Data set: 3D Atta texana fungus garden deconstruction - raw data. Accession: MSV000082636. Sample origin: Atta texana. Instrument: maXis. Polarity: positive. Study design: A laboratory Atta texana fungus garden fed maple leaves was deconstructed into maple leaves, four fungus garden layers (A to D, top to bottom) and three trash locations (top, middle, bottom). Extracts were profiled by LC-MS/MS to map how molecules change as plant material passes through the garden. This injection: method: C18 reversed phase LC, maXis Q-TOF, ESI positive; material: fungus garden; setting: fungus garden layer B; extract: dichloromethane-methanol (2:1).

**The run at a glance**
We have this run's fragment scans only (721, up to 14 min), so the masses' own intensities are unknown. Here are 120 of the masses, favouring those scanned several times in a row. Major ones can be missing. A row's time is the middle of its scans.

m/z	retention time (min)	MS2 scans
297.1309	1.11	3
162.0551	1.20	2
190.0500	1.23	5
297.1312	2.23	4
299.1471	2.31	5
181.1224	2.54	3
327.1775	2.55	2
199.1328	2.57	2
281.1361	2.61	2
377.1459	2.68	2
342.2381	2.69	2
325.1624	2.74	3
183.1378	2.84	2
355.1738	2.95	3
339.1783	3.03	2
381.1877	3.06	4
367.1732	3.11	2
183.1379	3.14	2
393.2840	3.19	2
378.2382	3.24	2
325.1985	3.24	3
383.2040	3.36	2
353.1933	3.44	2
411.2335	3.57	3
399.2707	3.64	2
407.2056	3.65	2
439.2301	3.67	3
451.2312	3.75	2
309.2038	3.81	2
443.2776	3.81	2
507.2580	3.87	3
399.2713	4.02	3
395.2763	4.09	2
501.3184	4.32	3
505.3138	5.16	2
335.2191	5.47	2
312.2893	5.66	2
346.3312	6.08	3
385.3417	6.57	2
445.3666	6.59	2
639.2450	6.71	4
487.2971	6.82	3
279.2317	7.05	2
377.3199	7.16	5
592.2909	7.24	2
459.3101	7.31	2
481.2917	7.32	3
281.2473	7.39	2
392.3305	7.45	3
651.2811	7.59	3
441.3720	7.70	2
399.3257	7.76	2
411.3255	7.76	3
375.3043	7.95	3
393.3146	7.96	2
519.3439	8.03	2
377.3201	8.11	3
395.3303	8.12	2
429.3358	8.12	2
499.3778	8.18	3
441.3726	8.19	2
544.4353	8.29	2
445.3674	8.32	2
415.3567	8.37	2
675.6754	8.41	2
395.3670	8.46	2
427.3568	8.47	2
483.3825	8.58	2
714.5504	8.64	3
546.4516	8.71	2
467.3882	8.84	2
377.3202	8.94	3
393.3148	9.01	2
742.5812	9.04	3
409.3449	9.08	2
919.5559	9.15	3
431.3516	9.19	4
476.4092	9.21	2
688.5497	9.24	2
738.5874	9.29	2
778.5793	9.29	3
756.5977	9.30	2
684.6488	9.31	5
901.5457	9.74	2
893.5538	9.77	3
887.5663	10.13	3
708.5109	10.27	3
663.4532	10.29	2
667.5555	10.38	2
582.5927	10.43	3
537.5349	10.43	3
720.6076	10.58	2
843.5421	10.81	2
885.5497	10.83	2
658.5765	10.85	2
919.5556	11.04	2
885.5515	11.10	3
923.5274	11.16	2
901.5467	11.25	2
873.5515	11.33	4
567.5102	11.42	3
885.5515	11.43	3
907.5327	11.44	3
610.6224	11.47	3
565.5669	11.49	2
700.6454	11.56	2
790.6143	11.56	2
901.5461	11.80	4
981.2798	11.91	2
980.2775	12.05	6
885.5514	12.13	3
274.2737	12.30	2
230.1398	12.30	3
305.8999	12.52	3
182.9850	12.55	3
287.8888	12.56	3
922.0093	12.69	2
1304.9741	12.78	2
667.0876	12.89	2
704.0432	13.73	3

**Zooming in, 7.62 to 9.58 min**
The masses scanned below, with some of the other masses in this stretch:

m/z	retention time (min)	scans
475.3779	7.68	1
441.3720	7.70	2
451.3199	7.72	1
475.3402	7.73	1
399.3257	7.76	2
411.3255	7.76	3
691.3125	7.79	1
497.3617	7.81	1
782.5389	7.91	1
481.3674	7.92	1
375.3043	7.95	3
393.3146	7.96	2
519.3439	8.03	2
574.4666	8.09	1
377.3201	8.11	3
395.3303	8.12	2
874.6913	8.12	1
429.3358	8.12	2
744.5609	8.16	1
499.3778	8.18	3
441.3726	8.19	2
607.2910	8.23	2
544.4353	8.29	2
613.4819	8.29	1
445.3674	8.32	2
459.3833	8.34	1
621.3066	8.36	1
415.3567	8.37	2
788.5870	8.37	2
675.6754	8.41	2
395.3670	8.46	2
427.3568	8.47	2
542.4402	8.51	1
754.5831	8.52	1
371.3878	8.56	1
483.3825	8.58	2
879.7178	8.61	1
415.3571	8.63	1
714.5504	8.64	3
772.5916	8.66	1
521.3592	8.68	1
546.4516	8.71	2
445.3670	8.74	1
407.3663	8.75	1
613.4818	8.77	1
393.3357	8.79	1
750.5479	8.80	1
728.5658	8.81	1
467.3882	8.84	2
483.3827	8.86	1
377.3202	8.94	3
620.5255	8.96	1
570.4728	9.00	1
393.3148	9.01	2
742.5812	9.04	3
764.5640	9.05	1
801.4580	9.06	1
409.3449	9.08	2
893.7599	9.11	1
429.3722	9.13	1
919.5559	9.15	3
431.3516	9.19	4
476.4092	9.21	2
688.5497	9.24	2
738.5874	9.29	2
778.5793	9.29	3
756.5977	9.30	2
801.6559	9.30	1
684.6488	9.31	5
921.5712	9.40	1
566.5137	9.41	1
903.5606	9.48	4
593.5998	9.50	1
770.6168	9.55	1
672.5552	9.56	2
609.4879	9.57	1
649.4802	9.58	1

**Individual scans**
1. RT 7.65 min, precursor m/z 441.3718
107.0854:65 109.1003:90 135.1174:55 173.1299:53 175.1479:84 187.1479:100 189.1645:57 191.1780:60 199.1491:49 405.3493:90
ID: Ion formula C30H49O2+; adduct and structure open. Confidence 1.00.
Assigned peaks:
- 405.3493 C30H45+ loss of 2 H2O
- 189.1645 C14H21+
- 187.1479 C14H19+
- 175.1479 C13H19+
- 135.1174 C10H15+
- 109.1003 C8H13+
- 107.0854 C8H11+

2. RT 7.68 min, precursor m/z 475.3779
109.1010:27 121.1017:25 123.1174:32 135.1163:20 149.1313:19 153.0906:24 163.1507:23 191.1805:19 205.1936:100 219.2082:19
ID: Ion formula C30H51O4+; adduct and structure open.

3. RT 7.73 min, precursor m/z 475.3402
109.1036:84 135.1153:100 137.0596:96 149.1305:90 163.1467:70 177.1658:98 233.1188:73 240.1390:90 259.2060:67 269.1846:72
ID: Ion formula probably C29H47O5+. Much of the strong signal is not assigned to this ion.

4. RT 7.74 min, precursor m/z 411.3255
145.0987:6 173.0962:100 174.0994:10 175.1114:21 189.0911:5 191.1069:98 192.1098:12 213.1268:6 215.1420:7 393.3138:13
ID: Ion formula C28H43O2+; adduct and structure open. Confidence 1.00.
Assigned peaks:
- 393.3138 C28H41O+ loss of H2O
- 215.1420 C15H19O+ loss of C13H24O
- 213.1268 C15H17O+ loss of C13H26O
- 191.1069 C12H15O2+
- 189.0911 C12H13O2+
- 175.1114 C12H15O+
- 173.0962 C12H13O+

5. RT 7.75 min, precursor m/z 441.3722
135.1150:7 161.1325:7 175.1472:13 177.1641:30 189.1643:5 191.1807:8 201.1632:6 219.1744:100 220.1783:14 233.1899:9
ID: Ion formula C30H49O2+; adduct and structure open. Confidence 0.99.
Assigned peaks:
- 233.1899 C16H25O+
- 219.1744 C15H23O+
- 201.1632 C15H21+
- 189.1643 C14H21+
- 177.1641 C13H21+
- 175.1472 C13H19+
- 161.1325 C12H17+

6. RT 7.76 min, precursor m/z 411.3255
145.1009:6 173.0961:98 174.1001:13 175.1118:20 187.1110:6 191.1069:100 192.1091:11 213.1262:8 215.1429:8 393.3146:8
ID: Ion formula C28H43O2+; adduct and structure open. Confidence 1.00.
Assigned peaks:
- 393.3146 C28H41O+ loss of H2O
- 215.1429 C15H19O+ loss of C13H24O
- 213.1262 C15H17O+ loss of C13H26O
- 191.1069 C12H15O2+
- 187.1110 C13H15O+
- 175.1118 C12H15O+
- 173.0961 C12H13O+
- 145.1009 C11H13+

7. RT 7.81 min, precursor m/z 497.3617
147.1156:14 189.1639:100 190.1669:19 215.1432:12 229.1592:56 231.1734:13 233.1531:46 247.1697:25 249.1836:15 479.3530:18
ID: Ion formula C32H49O4+; adduct and structure open. Confidence 1.00.
Assigned peaks:
- 479.3530 C32H47O3+ loss of H2O
- 249.1836 C16H25O2+
- 247.1697 C16H23O2+
- 233.1531 C15H21O2+
- 231.1734 C16H23O+
- 229.1592 C16H21O+
- 215.1432 C15H19O+
- 189.1639 C14H21+

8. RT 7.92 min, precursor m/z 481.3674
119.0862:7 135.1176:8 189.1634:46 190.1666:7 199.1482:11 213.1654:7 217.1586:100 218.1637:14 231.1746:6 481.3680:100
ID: Ion formula C32H49O3+; adduct and structure open. Confidence 0.93.
Assigned peaks:
- 481.3680 C32H49O3+ (precursor)
- 231.1746 C16H23O+
- 217.1586 C15H21O+
- 199.1482 C15H19+
- 189.1634 C14H21+
- 135.1176 C10H15+
- 119.0862 C9H11+

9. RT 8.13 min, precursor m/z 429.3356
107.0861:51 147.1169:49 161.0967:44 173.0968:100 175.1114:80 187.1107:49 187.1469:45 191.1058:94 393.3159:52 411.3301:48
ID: C28H45O3+; most likely C28H44O3 as [M+H]+. No structure assigned. Confidence 0.77. Class: Steroids and steroid derivatives.
Assigned peaks:
- 393.3159 C28H41O+ loss of 2 H2O
- 191.1058 C12H15O2+
- 187.1107 C13H15O+
- 175.1114 C12H15O+
- 173.0968 C12H13O+
- 161.0967 C11H13O+
- 147.1169 C11H15+
- 107.0861 C8H11+
Candidates for C28H44O3 [M+H]+, with the chance of each:
- Ergosterol peroxide, CC(C)C(C)C=CC(C)C1CCC2C1(C)CCC1C23C=CC2(CC(O)CCC12C)OO3 (0.30)
- CC(C)CC=CC(C)C1CCC2C1(C)CCC1C23C=CC2(CC(C)(O)CCC12C)OO3 (0.09)
- CC(C)C(C)C=CC(C)C1CCC2(C)C1CCC1C3(C)CCC(O)CC34C=CC12OO4 (0.04)
- not listed (0.57)

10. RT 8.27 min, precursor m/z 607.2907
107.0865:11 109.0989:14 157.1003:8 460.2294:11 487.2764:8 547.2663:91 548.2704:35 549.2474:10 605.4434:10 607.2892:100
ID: Ion formula probably C36H39N4O5+. This scan alone may not settle the call.

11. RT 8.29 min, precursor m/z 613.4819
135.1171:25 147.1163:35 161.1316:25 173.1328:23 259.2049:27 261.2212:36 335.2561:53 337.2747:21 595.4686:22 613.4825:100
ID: C39H65O5+; most likely C39H64O5 as [M+H]+. No structure assigned. Confidence 0.95.
Assigned peaks:
- 613.4825 C39H65O5+ (precursor)
- 595.4686 C39H63O4+ loss of H2O
- 337.2747 C21H37O3+
- 335.2561 C21H35O3+
- 261.2212 C18H29O+
- 259.2049 C18H27O+
- 173.1328 C13H17+
- 161.1316 C12H17+
- 147.1163 C11H15+
- 135.1171 C10H15+

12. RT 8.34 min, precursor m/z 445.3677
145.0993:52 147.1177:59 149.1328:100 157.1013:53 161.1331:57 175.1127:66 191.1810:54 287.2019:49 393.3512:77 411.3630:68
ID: Ion formula C29H49O3+; adduct and structure open. Confidence 1.00.
Assigned peaks:
- 161.1331 C12H17+
- 157.1013 C12H13+
- 149.1328 C11H17+

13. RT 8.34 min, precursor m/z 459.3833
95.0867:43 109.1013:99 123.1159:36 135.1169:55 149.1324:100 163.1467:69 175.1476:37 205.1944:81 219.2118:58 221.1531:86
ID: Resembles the [M+H]+ spectrum of Alpha-Boswellic acid (CC1(C)CCC2(C)CCC3(C)C(=CCC4C5(C)CCC(O)C(C)(C(=O)O)C5CCC43C)C2C1, m/z 457.3676); the precursor differs by +H2. So [M+H]+ of C30H50O3. The formula is firmer than the structure.
Assigned peaks:
- 221.1531 C14H21O2+
- 205.1944 C15H25+
- 175.1476 C13H19+
- 149.1324 C11H17+
- 135.1169 C10H15+
- 123.1159 C9H15+
- 109.1013 C8H13+

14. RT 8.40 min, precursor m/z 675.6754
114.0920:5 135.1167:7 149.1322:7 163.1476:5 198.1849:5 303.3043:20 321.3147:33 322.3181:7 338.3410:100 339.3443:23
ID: Ion formula C44H87N2O2+; adduct and structure open. Confidence 0.99.
Assigned peaks:
- 338.3410 C22H44NO+
- 321.3147 C22H41O+
- 303.3043 C22H39+
- 198.1849 C12H24NO+
- 163.1476 C12H19+
- 149.1322 C11H17+
- 135.1167 C10H15+
- 114.0920 C6H12NO+

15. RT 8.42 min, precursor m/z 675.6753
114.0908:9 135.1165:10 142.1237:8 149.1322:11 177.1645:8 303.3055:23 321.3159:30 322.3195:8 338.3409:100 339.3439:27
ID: Ion formula C44H87N2O2+; adduct and structure open. Confidence 0.99.
Assigned peaks:
- 338.3409 C22H44NO+
- 321.3159 C22H41O+
- 303.3055 C22H39+
- 177.1645 C13H21+
- 149.1322 C11H17+
- 135.1165 C10H15+
- 114.0908 C6H12NO+

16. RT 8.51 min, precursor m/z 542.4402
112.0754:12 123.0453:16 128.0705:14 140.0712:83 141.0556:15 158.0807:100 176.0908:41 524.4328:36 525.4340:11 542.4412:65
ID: C31H60NO6+ fits the precursor's mass; [M+H]+ of C31H59NO6. Structure not assigned.
Assigned peaks:
- 542.4412 C31H60NO6+ (precursor)
- 524.4328 C31H58NO5+ loss of H2O
- 176.0908 C7H14NO4+
- 158.0807 C7H12NO3+
- 140.0712 C7H10NO2+
- 128.0705 C6H10NO2+
- 112.0754 C6H10NO+

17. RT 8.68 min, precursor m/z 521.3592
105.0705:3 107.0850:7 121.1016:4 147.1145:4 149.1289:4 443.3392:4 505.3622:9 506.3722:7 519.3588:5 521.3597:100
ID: Ion formula C32H50NaO4+; adduct and structure open. This scan alone may not settle the call.

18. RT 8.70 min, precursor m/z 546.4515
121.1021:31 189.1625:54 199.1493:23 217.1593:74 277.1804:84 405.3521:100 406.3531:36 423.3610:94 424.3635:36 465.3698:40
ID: C34H60NO4+; most likely C34H56O4 as [M+NH4]+. No structure assigned.

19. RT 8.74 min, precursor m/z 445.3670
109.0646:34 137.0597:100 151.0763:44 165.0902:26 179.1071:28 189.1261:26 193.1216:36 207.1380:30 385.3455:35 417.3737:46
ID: Ion formula probably C29H49O3+. Confidence 0.55.
Assigned peaks:
- 417.3737 C28H49O2+ loss of CO
- 385.3455 C27H45O+ loss of C2H4O2
- 207.1380 C13H19O2+
- 193.1216 C12H17O2+
- 179.1071 C11H15O2+
- 165.0902 C10H13O2+
- 137.0597 C8H9O2+
- 109.0646 C7H9O+

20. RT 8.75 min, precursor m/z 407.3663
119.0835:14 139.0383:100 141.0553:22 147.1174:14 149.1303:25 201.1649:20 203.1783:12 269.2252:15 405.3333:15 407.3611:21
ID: Ion formula C30H47+; adduct and structure open. This scan alone may not settle the call. Much of the strong signal is not assigned to this ion.

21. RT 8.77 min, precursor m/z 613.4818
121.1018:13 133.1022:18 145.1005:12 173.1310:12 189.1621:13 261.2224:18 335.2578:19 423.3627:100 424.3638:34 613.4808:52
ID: C39H65O5+; most likely C39H64O5 as [M+H]+. No structure assigned. Confidence 0.82.
Assigned peaks:
- 613.4808 C39H65O5+ (precursor)
- 423.3627 C30H47O+ loss of C9H18O4
- 335.2578 C21H35O3+
- 261.2224 C18H29O+
- 145.1005 C11H13+
- 121.1018 C9H13+

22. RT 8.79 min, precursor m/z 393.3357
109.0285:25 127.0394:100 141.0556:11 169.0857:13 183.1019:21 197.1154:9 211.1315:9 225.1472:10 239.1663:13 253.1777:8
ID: Ion formula probably C25H45O3+. This scan alone may not settle the call. Confidence 0.87.
Assigned peaks:
- 225.1472 C13H21O3+ loss of C12H24
- 183.1019 C10H15O3+
- 169.0857 C9H13O3+
- 127.0394 C6H7O3+
- 109.0285 C6H5O2+

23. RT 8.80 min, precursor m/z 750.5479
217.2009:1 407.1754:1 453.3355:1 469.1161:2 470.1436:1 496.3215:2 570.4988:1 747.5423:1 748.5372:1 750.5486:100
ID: Ion formula C41H77NNaO9+; adduct and structure open. Another ion of the same compound would help confirm this.

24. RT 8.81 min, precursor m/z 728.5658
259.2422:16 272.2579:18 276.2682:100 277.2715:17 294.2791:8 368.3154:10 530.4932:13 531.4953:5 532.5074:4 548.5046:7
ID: [M+H]+ of HexCer 35:2;O3, C41H77NO9. Confidence 0.96.
Assigned peaks:
- 548.5046 C35H66NO3+ loss of C6H12O6
- 532.5074 C35H66NO2+ loss of C6H12O7
- 530.4932 C35H64NO2+ loss of C6H14O7
- 368.3154 C22H42NO3+
- 294.2791 C19H36NO+
- 276.2682 C19H34N+
- 272.2579 C16H34NO2+
- 259.2422 C19H31+

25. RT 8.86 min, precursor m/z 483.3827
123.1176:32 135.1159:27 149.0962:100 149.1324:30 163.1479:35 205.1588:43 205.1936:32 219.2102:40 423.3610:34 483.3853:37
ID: C32H51O3+; most likely C32H50O3 as [M+H]+. No structure assigned. Confidence 0.98.
Assigned peaks:
- 483.3853 C32H51O3+ (precursor)
- 423.3610 C30H47O+ loss of C2H4O2
- 219.2102 C16H27+
- 205.1588 C14H21O+
- 163.1479 C12H19+
- 149.1324 C11H17+
- 149.0962 C10H13O+
- 135.1159 C10H15+
- 123.1176 C9H15+

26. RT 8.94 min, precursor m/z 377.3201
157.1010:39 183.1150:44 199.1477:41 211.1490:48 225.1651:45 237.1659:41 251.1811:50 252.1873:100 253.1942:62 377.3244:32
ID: Ion formula probably C28H41+. This scan alone may not settle the call. Confidence 0.84.
Assigned peaks:
- 377.3244 C28H41+ (precursor)
- 253.1942 C19H25+ loss of C9H16
- 252.1873 C19H24+•
- 211.1490 C16H19+ loss of C12H22
- 199.1477 C15H19+ loss of C13H22
- 157.1010 C12H13+
Candidates, with the chance of each:
- 1alpha-hydroxyvitamin D2, C=C1C(=CC=C2CCCC3(C)C2CCC3C(C)C=CC(C)C(C)C)CC(O)CC1O as [M+H-2H2O]+ (0.25)
- Cc1c2c(cc3c1CCC1(C)C3CCC1C(C)C=CC(C)C(C)C)CCC=C2 as [M+H]+ (0.14)
- Cc1c2c(cc3c1CCC1(C)C3=CCC1C(C)C=CC(C)C(C)C)CCCC2 as [M+H]+ (0.05)
- not listed (0.56)

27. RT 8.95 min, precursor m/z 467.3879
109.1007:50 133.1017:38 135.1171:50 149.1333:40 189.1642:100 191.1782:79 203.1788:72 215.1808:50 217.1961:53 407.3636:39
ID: Ion formula C32H51O2+; adduct and structure open. Confidence 1.00.
Assigned peaks:
- 203.1788 C15H23+
- 189.1642 C14H21+
- 149.1333 C11H17+
- 135.1171 C10H15+
- 133.1017 C10H13+
- 109.1007 C8H13+

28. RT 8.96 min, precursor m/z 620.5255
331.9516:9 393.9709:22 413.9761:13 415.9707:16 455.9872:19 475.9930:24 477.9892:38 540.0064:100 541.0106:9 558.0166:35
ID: Ion formula probably C38H70NO5+. Much of the strong signal is not assigned to this ion.

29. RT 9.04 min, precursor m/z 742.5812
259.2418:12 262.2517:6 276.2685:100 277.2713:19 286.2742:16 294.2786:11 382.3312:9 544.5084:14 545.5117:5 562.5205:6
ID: [M+H]+ of HexCer 36:2;O3, C42H79NO9. Confidence 0.96.
Assigned peaks:
- 562.5205 C36H68NO3+ loss of C6H12O6
- 544.5084 C36H66NO2+ loss of C6H14O7
- 382.3312 C23H44NO3+
- 294.2786 C19H36NO+
- 286.2742 C17H36NO2+
- 276.2685 C19H34N+
- 262.2517 C18H32N+
- 259.2418 C19H31+

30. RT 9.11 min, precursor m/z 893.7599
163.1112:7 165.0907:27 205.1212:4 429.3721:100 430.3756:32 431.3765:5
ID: Ion formula C58H101O6+; adduct and structure open. Confidence 0.97.
Assigned peaks:
- 429.3721 C29H49O2+
- 205.1212 C13H17O2+
- 165.0907 C10H13O2+
- 163.1112 C11H15O+

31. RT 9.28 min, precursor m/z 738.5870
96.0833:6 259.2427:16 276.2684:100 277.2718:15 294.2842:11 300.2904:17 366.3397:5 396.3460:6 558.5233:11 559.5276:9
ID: Ion formula C43H80NO8+; adduct and structure open. Confidence 0.98. Class: Sphingolipids.
Assigned peaks:
- 559.5276 C34H71O5+ loss of C9H9NO3
- 558.5233 C37H68NO2+ loss of C6H12O6
- 396.3460 C24H46NO3+
- 300.2904 C18H38NO2+
- 276.2684 C19H34N+
- 259.2427 C19H31+

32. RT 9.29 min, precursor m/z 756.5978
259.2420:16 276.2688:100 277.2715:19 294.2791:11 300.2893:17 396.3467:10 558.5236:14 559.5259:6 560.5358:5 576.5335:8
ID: C43H82NO9+; most likely C43H81NO9 as [M+H]+. No structure assigned. Confidence 1.00.
Assigned peaks:
- 576.5335 C37H70NO3+ loss of C6H12O6
- 558.5236 C37H68NO2+ loss of C6H14O7
- 396.3467 C24H46NO3+
- 300.2893 C18H38NO2+
- 294.2791 C19H36NO+
- 276.2688 C19H34N+
- 259.2420 C19H31+

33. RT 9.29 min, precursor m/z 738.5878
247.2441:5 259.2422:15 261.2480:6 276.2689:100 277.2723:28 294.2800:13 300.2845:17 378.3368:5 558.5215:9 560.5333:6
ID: Appears at about the same time as scan 32, and together they fit one molecule, C43H81NO9, as [M+H]+ there and [M+H-H2O]+ here. So this ion is probably C43H80NO8+.
Assigned peaks:
- 378.3368 C24H44NO2+
- 294.2800 C19H36NO+
- 276.2689 C19H34N+
- 259.2422 C19H31+

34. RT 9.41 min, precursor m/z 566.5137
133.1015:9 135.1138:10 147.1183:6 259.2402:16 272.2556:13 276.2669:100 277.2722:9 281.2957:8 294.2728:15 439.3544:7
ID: Ion formula probably C35H68NO4+. This scan alone may not settle the call. Confidence 0.89.
Assigned peaks:
- 276.2669 C19H34N+
- 133.1015 C10H13+

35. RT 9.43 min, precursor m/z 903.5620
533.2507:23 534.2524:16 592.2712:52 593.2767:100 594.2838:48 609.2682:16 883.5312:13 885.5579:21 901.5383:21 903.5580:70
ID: C55H75N4O7+; most likely C55H74N4O7 as [M+H]+. No structure assigned. Confidence 0.90.
Assigned peaks:
- 903.5580 C55H75N4O7+ (precursor)
- 609.2682 C35H37N4O6+
- 594.2838 C37H40NO6+
- 593.2767 C35H37N4O5+
- 592.2712 C37H38NO6+
- 534.2524 C34H34N2O4+•
- 533.2507 C32H37O7+

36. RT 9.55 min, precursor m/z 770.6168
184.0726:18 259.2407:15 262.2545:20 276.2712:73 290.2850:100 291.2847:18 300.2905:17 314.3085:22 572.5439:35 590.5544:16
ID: Ion formula probably C44H84NO9+. This scan alone may not settle the call.

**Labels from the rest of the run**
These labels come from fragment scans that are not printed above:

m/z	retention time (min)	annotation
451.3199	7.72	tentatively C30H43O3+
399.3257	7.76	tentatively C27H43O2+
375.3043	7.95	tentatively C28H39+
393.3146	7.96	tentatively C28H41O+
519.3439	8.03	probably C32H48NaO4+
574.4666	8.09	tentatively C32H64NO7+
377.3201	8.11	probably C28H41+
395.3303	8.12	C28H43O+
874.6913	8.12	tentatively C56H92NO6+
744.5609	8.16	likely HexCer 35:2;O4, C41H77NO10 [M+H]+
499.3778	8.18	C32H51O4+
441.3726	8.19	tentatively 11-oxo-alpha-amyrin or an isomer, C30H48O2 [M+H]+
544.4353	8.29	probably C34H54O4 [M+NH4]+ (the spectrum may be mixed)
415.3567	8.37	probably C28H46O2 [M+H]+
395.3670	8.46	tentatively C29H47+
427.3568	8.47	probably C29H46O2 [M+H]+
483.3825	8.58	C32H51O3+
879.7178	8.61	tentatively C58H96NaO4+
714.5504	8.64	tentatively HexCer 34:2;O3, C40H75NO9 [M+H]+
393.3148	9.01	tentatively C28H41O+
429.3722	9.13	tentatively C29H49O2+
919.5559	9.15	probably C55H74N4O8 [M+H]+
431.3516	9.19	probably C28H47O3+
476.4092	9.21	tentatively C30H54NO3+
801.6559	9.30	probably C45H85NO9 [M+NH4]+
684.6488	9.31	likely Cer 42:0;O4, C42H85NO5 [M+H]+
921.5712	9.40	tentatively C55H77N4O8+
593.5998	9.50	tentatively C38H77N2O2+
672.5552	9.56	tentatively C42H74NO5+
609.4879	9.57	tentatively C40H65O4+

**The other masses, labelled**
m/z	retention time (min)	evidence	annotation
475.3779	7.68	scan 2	probably C30H51O4+
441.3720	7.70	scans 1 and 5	C30H49O2+
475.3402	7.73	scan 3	tentatively C29H47O5+ (the spectrum may be mixed)
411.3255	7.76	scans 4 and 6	C28H43O2+
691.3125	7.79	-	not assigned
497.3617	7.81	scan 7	C32H49O4+
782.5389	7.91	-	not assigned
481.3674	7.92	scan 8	C32H49O3+
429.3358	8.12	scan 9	probably C28H44O3 [M+H]+
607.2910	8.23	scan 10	tentatively C36H39N4O5+
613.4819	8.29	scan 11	probably C39H64O5 [M+H]+
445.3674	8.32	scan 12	C29H49O3+
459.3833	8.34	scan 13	probably C30H50O3 [M+H]+
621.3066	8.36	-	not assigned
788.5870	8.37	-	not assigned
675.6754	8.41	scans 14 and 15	C44H87N2O2+
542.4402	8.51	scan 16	probably C31H59NO6 [M+H]+
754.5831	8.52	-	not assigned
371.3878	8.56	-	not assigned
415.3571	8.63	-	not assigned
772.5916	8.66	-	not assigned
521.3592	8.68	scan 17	probably C32H50NaO4+
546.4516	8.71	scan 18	probably C34H56O4 [M+NH4]+
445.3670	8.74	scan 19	tentatively C29H49O3+
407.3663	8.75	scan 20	probably C30H47+ (the spectrum may be mixed)
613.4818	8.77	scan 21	probably C39H64O5 [M+H]+
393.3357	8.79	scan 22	tentatively C25H45O3+
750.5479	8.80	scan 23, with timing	probably [M+Na]+ of the molecule that gives 728.5658 (HexCer 35:2;O3)
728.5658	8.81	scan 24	HexCer 35:2;O3, C41H77NO9 [M+H]+
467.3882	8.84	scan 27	C32H51O2+
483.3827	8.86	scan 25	probably C32H50O3 [M+H]+
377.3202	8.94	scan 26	tentatively C28H41+
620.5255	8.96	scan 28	tentatively C38H70NO5+ (the spectrum may be mixed)
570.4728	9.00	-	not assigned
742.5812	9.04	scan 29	HexCer 36:2;O3, C42H79NO9 [M+H]+
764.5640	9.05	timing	probably [M+Na]+ of the molecule that gives 742.5812 (HexCer 36:2;O3)
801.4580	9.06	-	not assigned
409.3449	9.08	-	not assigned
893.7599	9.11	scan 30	C58H101O6+
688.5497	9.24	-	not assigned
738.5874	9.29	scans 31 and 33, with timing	probably [M+H-H2O]+ of the molecule that gives 756.5977 (C43H81NO9)
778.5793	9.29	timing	probably [M+Na]+ of the molecule that gives 756.5977 (C43H81NO9)
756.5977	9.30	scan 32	probably C43H81NO9 [M+H]+
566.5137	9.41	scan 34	tentatively C35H68NO4+
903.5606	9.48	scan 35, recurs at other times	probably C55H74N4O7 [M+H]+ (perhaps background, or a peak's tail)
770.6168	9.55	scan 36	tentatively C44H84NO9+
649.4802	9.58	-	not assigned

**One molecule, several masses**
- At 8.81 min, 2 masses probably come from one molecule, HexCer 35:2;O3 (C41H77NO9): 728.5658 [M+H]+ and 750.5479 [M+Na]+.
- At 9.04 min, 2 masses probably come from one molecule, HexCer 36:2;O3 (C42H79NO9): 742.5812 [M+H]+ and 764.5640 [M+Na]+.
- At 9.30 min, 3 masses probably come from one molecule, C43H81NO9: 756.5977 [M+H]+, 778.5793 [M+Na]+ and 738.5874 [M+H-H2O]+.